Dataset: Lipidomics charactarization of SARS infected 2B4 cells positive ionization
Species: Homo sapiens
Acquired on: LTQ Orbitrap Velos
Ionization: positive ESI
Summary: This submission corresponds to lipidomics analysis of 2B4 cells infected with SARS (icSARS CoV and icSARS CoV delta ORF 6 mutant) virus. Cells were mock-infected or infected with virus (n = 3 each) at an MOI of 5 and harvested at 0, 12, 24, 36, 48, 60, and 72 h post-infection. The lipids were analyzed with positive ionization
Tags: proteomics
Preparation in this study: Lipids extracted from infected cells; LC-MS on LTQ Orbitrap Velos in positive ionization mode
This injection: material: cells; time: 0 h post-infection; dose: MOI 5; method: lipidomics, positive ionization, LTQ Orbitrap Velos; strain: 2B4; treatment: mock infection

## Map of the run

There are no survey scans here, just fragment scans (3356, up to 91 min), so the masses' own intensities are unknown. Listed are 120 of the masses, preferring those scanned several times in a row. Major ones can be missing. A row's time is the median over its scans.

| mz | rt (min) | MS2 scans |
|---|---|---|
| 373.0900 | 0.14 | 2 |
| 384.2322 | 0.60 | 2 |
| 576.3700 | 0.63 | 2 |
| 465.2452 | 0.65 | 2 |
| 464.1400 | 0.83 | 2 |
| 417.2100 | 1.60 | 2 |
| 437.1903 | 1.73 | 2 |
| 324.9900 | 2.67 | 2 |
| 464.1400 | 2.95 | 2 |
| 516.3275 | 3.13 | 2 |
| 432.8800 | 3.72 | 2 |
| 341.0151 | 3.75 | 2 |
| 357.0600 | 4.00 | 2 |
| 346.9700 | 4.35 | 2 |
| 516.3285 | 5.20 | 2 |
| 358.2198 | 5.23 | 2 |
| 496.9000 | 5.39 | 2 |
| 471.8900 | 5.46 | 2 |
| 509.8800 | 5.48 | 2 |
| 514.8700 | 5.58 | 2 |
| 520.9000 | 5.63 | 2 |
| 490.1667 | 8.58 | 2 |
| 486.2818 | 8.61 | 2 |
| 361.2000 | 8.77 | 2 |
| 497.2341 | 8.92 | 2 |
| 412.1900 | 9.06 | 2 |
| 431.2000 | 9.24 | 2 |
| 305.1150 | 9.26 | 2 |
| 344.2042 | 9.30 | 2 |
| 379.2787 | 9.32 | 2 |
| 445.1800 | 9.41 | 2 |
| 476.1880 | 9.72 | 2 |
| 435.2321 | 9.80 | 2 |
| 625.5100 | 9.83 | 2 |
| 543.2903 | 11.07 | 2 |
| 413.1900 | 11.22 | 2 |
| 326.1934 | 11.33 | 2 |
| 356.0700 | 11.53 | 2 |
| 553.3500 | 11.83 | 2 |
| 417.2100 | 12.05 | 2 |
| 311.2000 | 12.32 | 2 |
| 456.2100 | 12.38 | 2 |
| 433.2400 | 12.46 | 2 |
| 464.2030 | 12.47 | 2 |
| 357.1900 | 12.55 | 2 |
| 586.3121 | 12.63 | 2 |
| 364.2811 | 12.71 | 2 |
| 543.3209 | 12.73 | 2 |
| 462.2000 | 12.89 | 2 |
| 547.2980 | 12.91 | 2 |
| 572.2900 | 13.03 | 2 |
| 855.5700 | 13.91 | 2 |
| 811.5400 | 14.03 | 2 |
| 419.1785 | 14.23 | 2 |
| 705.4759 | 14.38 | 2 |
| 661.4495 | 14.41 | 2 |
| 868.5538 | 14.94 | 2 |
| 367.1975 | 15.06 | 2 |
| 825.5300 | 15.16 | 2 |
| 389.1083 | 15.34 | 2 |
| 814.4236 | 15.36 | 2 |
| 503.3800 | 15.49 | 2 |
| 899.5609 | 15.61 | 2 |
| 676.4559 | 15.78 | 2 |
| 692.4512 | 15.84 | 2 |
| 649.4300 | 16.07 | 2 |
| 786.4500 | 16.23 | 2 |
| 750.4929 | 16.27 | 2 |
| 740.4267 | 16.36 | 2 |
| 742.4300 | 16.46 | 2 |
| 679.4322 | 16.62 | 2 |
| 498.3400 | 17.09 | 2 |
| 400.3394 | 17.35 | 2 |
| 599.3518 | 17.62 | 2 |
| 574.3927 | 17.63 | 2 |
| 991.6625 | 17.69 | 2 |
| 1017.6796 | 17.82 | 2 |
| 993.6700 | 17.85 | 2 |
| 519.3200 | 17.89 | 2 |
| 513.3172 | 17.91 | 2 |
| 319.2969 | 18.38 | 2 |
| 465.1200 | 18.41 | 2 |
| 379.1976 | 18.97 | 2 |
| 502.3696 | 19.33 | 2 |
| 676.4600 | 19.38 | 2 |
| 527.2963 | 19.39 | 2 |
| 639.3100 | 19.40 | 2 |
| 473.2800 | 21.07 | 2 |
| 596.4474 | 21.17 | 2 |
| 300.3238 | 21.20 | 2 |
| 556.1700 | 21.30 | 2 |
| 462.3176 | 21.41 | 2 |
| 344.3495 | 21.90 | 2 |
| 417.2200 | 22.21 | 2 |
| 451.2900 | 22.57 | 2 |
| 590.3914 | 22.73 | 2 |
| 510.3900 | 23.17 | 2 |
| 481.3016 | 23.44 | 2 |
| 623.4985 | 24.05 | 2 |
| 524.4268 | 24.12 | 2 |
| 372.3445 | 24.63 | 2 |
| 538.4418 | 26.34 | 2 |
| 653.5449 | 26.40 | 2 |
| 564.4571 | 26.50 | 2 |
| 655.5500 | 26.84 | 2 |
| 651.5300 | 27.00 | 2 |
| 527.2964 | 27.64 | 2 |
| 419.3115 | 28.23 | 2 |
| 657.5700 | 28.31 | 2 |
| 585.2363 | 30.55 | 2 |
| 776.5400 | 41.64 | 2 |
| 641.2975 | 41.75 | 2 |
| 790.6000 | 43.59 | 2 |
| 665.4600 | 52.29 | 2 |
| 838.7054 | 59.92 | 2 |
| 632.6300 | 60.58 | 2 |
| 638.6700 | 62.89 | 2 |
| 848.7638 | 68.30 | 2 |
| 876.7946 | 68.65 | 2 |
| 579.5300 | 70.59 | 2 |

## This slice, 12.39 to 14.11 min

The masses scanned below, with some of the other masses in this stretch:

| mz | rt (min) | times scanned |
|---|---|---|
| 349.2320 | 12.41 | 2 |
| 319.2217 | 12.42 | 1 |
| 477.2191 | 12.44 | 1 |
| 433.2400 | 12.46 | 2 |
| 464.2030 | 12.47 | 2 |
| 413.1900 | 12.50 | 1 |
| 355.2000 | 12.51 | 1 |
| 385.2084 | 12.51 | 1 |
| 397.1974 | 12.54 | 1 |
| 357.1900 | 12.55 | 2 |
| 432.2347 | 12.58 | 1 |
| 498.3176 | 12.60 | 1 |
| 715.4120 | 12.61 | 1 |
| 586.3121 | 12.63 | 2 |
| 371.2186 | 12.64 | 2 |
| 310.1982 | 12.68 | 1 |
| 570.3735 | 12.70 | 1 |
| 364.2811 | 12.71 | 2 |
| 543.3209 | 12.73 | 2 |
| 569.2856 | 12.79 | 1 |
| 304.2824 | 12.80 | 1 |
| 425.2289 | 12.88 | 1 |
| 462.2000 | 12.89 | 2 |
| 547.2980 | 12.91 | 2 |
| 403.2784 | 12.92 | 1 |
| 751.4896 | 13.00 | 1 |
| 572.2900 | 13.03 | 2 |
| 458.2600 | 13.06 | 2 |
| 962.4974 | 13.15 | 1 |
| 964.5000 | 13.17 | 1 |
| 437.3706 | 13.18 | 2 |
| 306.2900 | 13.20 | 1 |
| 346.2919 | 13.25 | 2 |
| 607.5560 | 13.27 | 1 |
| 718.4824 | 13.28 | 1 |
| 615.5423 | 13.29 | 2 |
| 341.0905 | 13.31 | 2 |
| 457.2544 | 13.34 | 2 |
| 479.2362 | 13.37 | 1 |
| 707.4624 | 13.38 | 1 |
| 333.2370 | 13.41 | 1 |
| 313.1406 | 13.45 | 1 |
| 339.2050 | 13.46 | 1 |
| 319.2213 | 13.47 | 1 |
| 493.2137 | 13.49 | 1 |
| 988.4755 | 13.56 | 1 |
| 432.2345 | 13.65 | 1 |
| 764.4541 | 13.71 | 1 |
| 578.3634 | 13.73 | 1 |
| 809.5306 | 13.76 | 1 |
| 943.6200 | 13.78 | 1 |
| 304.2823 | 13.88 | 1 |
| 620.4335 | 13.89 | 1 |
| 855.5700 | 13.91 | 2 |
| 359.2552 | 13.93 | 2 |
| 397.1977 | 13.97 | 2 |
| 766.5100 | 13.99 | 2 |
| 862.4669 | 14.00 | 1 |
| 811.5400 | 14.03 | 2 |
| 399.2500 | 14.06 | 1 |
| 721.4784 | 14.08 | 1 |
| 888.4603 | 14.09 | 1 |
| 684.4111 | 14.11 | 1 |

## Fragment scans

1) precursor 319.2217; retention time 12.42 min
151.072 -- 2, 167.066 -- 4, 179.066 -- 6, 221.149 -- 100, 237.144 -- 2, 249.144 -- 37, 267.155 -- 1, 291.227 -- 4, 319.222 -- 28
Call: C18H32NaO3+; most likely C18H32O3 as [M+Na]+. No structure assigned. This scan alone may not settle the call. (p = 0.77).
Peaks:
  319.222: C18H32NaO3+ (precursor)
  291.227: C17H32NaO2+
  249.144: C13H22NaO3+
  221.149: C12H22NaO2+
  179.066: C8H12NaO3+
  167.066: C7H12NaO3+

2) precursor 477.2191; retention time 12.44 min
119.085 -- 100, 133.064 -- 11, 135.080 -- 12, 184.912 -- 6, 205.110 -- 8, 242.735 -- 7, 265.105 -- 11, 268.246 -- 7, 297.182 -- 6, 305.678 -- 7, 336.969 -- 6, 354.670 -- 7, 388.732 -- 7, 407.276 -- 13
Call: Low-mass fragments fit 135.080 C9H11O+, 119.085 C9H11+. Formula candidates: C24H33N2O8+, score 0.20.

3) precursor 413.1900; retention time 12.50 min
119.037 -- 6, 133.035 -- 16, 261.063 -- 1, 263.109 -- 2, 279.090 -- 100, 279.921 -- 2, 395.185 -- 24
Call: Ion formula probably C22H30NaO6+. This scan alone may not settle the call. Some main peaks are unassigned, so the spectrum may be mixed.

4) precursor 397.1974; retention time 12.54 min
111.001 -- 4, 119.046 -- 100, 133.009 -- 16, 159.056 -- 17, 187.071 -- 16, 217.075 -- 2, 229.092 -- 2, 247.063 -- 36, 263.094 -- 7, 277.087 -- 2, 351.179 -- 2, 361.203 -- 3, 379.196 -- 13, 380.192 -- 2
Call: Ion formula probably C24H29O5+. This scan alone may not settle the call. Some main peaks are unassigned, so the spectrum may be mixed.

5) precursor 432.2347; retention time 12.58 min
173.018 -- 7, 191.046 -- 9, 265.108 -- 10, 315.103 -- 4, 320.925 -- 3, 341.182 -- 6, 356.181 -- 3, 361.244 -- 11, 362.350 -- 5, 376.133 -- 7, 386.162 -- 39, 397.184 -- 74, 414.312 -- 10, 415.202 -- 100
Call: Ion formula probably C24H34NO6+. This scan alone may not settle the call. Some main peaks are unassigned, so the spectrum may be mixed.

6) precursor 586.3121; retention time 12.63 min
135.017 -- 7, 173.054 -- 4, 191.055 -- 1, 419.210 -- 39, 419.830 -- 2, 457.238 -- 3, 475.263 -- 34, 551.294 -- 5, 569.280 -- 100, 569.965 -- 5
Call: Ion formula C36H44NO6+; adduct and structure open. This scan alone may not settle the call.

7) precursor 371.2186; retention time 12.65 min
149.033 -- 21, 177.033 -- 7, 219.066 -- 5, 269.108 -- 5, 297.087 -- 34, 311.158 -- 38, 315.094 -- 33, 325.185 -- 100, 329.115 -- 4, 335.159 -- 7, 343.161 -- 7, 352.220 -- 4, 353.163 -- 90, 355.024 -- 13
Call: Ion formula probably C23H31O4+. This scan alone may not settle the call. Some main peaks are unassigned, so the spectrum may be mixed.

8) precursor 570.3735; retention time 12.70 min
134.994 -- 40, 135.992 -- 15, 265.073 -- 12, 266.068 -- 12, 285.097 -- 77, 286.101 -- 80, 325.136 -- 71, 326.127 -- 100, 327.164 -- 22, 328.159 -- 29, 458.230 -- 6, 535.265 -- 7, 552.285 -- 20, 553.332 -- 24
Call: Ion formula probably C34H52NO6+. This ion alone may not settle the call. Some main peaks are unassigned, so the spectrum may be mixed.

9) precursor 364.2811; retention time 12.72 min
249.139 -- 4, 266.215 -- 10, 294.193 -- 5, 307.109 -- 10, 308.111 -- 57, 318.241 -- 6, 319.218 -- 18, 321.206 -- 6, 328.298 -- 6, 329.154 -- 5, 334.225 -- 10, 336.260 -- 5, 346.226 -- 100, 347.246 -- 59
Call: Ion formula probably C22H38NO3+. Some main peaks are unassigned, so the spectrum may be mixed.

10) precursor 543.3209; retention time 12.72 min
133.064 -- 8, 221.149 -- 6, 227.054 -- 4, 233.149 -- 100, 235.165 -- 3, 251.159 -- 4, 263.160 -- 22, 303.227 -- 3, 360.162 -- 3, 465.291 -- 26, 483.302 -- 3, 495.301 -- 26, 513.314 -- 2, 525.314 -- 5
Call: Formula candidates: C25H48N2NaO9+, score 0.11.

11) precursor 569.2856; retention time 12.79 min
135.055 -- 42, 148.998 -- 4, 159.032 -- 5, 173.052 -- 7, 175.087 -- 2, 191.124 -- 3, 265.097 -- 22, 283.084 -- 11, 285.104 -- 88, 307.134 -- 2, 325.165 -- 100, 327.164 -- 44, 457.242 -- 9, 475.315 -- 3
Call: Ion formula probably C36H41O6+. This scan alone may not settle the call. Some main peaks are unassigned, so the spectrum may be mixed.

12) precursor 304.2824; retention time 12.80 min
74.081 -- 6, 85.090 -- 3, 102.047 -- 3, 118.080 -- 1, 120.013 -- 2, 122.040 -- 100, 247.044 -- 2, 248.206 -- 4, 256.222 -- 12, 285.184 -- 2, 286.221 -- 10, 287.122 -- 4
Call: Ion formula C17H38NO3+; adduct and structure open. This scan alone may not settle the call. Some main peaks are unassigned, so the spectrum may be mixed.

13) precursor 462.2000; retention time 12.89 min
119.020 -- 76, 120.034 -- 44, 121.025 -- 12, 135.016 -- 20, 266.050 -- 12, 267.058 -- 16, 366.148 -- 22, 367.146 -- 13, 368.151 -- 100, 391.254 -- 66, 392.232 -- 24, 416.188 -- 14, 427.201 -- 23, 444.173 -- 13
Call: Ion formula probably C26H28N3O5+. This scan alone may not settle the call.

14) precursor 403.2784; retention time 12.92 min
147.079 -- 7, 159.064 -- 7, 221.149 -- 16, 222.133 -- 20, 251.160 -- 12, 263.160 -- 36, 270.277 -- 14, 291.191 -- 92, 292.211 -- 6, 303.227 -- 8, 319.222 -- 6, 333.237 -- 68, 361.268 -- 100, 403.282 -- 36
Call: Mass differences fit C2H2O to 361.268. Low-mass fragments fit 159.064 C7H11O4+.

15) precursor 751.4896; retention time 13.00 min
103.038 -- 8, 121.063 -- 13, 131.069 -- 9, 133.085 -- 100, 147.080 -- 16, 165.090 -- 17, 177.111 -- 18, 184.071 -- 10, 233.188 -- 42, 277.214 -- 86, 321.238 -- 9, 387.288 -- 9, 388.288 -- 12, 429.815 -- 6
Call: Low-mass fragments fit 133.085 C6H13O3+, 131.069 C6H11O3+, 103.038 C4H7O3+.

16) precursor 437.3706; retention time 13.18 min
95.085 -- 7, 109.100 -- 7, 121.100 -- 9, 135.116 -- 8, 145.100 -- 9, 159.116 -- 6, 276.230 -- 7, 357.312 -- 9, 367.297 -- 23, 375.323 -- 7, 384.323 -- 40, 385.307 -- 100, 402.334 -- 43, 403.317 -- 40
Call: Ion formula probably C26H49N2O3+. This scan alone may not settle the call. Some main peaks are unassigned, so the spectrum may be mixed.

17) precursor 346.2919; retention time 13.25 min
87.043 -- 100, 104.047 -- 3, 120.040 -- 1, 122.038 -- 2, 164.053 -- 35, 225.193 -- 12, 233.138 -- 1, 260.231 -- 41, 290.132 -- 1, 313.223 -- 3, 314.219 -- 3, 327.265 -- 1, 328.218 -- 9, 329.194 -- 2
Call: Ion formula C19H40NO4+; adduct and structure open. This scan alone may not settle the call. (p = 0.92).
Peaks:
  87.043: C4H7O2+

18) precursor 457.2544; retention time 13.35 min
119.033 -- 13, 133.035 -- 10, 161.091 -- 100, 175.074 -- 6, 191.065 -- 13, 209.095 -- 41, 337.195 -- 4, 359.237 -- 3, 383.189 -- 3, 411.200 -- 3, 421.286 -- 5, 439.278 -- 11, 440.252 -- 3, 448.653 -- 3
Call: Ion formula probably C27H37O6+. This scan alone may not settle the call. Some main peaks are unassigned, so the spectrum may be mixed.

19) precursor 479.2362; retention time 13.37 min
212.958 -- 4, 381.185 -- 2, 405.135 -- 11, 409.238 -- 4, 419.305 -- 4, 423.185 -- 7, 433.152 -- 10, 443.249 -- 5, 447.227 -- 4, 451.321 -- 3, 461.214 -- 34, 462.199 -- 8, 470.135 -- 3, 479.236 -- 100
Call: Ion formula probably C27H36NaO6+. This ion alone may not settle the call.

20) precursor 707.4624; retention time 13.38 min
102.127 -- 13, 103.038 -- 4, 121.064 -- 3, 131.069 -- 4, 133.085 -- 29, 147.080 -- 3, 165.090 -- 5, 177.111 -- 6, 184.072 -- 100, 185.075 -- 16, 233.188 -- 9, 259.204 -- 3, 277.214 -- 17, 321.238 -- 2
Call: Low-mass fragments fit 133.085 C6H13O3+, 102.127 C6H16N+.

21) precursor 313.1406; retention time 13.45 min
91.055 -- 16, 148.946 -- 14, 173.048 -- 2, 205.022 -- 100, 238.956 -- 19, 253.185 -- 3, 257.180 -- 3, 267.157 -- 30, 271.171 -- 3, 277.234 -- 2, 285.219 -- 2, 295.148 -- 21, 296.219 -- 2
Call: Ion formula C19H21O4+; adduct and structure open. This scan alone may not settle the call. Some main peaks are unassigned, so the spectrum may be mixed.

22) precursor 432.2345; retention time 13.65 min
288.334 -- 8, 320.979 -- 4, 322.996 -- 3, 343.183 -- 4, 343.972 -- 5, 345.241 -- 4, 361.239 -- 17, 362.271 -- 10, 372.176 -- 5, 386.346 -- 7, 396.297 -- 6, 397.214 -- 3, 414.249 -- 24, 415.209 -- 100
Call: Ion formula probably C24H34NO6+. (p = 0.81).
Peaks:
  415.209: C24H31O6+
  372.176: C21H26NO5+

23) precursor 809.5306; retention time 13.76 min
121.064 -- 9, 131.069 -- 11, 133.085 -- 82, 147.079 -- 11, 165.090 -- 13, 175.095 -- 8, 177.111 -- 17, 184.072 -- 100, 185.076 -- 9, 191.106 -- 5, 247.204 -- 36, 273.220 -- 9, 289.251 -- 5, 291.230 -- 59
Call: Low-mass fragments fit 133.085 C6H13O3+, 131.069 C6H11O3+, 121.064 C8H9O+.

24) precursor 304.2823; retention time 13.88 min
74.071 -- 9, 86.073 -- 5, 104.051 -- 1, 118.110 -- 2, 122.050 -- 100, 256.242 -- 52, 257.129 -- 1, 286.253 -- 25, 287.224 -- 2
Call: Ion formula probably C17H38NO3+. This scan alone may not settle the call.

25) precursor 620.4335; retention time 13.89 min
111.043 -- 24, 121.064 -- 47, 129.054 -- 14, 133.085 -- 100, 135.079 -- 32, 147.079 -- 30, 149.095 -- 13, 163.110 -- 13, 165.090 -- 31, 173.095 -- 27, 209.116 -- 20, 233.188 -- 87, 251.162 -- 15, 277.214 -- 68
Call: [M+NH4]+ of C32H58O10; a weak lead is CCCCCCCCc1ccc(OCCOCCOCCOCCOCCOCCOCCOCCOCCO)cc1 or something close to it. (p = 0.52). Class: Benzene and substituted derivatives.
Peaks:
  277.214: C18H29O2+
  251.162: C15H23O3+
  233.188: C16H25O+
  209.116: C12H17O3+
  173.095: C12H13O+
  165.090: C10H13O2+
  163.110: C11H15O+
  149.095: C10H13O+
  147.079: C10H11O+
  135.079: C9H11O+
  133.085: C6H13O3+
  129.054: C6H9O3+
  121.064: C8H9O+
  111.043: C6H7O2+

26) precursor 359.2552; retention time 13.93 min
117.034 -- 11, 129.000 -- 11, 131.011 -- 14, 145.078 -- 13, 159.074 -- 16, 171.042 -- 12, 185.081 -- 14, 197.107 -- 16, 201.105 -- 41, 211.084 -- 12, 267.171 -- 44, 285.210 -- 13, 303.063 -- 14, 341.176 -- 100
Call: Ion formula C23H35O3+; adduct and structure open. This scan alone may not settle the call. Some main peaks are unassigned, so the spectrum may be mixed.

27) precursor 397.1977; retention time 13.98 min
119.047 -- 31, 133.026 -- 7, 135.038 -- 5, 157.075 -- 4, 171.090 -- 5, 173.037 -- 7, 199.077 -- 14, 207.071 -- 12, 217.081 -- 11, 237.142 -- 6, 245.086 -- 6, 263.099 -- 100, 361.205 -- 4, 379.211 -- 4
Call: Ion formula C24H29O5+; adduct and structure open. This scan alone may not settle the call. Some main peaks are unassigned, so the spectrum may be mixed.

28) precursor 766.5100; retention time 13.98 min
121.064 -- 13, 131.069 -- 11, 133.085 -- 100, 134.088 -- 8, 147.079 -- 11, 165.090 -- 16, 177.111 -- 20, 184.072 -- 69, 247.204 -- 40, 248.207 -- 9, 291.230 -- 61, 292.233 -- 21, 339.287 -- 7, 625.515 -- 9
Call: Low-mass fragments fit 133.085 C6H13O3+, 131.069 C6H11O3+, 121.064 C8H9O+.

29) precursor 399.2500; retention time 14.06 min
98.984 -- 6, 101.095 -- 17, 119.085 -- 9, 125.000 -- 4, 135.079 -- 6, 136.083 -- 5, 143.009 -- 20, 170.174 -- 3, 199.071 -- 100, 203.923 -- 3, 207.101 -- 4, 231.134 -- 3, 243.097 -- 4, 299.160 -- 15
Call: Low-mass fragments fit 119.085 C9H11+, 101.095 C6H13O+.

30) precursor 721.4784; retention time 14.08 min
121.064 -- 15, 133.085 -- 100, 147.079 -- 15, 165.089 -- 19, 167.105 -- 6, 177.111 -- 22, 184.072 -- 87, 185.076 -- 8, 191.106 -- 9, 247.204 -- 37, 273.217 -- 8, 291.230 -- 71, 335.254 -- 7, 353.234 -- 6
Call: Low-mass fragments fit 133.085 C6H13O3+, 121.064 C8H9O+.

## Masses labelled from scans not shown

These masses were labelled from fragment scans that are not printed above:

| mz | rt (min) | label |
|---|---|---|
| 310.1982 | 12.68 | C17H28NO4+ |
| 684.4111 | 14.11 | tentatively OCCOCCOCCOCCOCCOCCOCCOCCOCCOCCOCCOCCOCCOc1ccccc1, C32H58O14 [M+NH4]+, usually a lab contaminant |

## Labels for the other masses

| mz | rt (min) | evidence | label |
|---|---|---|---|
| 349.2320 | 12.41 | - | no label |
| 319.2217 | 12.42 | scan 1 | probably C18H32O3 [M+Na]+ |
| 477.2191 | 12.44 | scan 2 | no label |
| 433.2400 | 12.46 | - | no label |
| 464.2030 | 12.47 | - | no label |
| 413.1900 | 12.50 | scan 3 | tentatively C22H30NaO6+ (the spectrum may be mixed) |
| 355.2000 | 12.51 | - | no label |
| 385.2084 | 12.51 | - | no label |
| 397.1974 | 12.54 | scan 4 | tentatively C24H29O5+ (the spectrum may be mixed) |
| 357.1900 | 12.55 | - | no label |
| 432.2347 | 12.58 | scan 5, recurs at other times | tentatively C24H34NO6+ (the spectrum may be mixed) (perhaps background, or a peak's tail) |
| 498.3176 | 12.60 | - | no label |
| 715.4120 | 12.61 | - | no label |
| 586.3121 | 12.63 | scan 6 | probably C36H44NO6+ |
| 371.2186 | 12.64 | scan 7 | tentatively C23H31O4+ (the spectrum may be mixed) |
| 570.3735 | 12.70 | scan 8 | tentatively C34H52NO6+ (the spectrum may be mixed) |
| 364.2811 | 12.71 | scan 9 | tentatively C22H38NO3+ (the spectrum may be mixed) |
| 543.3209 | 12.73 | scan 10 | no label |
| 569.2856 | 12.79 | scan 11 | tentatively C36H41O6+ (the spectrum may be mixed) |
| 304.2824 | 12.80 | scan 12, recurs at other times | probably C17H38NO3+ (the spectrum may be mixed) (perhaps background, or a peak's tail) |
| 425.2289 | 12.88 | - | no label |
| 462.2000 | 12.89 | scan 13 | tentatively C26H28N3O5+ |
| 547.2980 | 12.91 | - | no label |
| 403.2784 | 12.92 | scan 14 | no label |
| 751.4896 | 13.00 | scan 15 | no label |
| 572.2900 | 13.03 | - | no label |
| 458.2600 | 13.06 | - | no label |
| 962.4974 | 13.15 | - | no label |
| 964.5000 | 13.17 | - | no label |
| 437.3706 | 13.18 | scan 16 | tentatively C26H49N2O3+ (the spectrum may be mixed) |
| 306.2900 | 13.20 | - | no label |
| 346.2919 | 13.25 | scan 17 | probably C19H40NO4+ |
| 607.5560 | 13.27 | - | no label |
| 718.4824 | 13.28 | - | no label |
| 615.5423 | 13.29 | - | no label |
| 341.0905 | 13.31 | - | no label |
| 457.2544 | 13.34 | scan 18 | tentatively C27H37O6+ (the spectrum may be mixed) |
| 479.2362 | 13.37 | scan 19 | tentatively C27H36NaO6+ |
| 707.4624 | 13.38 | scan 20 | no label |
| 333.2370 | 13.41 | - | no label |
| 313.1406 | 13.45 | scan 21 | probably C19H21O4+ (the spectrum may be mixed) |
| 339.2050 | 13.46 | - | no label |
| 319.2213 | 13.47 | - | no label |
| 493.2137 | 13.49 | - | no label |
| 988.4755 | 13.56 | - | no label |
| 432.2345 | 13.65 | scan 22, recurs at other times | tentatively C24H34NO6+ (perhaps background, or a peak's tail) |
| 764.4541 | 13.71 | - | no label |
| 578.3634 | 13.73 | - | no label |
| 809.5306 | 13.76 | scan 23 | no label |
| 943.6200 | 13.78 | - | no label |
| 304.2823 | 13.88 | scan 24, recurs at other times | tentatively C17H38NO3+ (perhaps background, or a peak's tail) |
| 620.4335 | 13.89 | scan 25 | tentatively CCCCCCCCc1ccc(OCCOCCOCCOCCOCCOCCOCCOCCOCCO)cc1 or an isomer, C32H58O10 [M+NH4]+, usually a lab contaminant |
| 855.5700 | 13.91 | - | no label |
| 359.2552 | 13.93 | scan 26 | probably C23H35O3+ (the spectrum may be mixed) |
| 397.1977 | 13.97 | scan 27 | probably C24H29O5+ (the spectrum may be mixed) |
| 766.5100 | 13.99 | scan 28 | no label |
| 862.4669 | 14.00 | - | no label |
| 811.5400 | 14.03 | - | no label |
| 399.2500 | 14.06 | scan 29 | no label |
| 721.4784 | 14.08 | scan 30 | no label |
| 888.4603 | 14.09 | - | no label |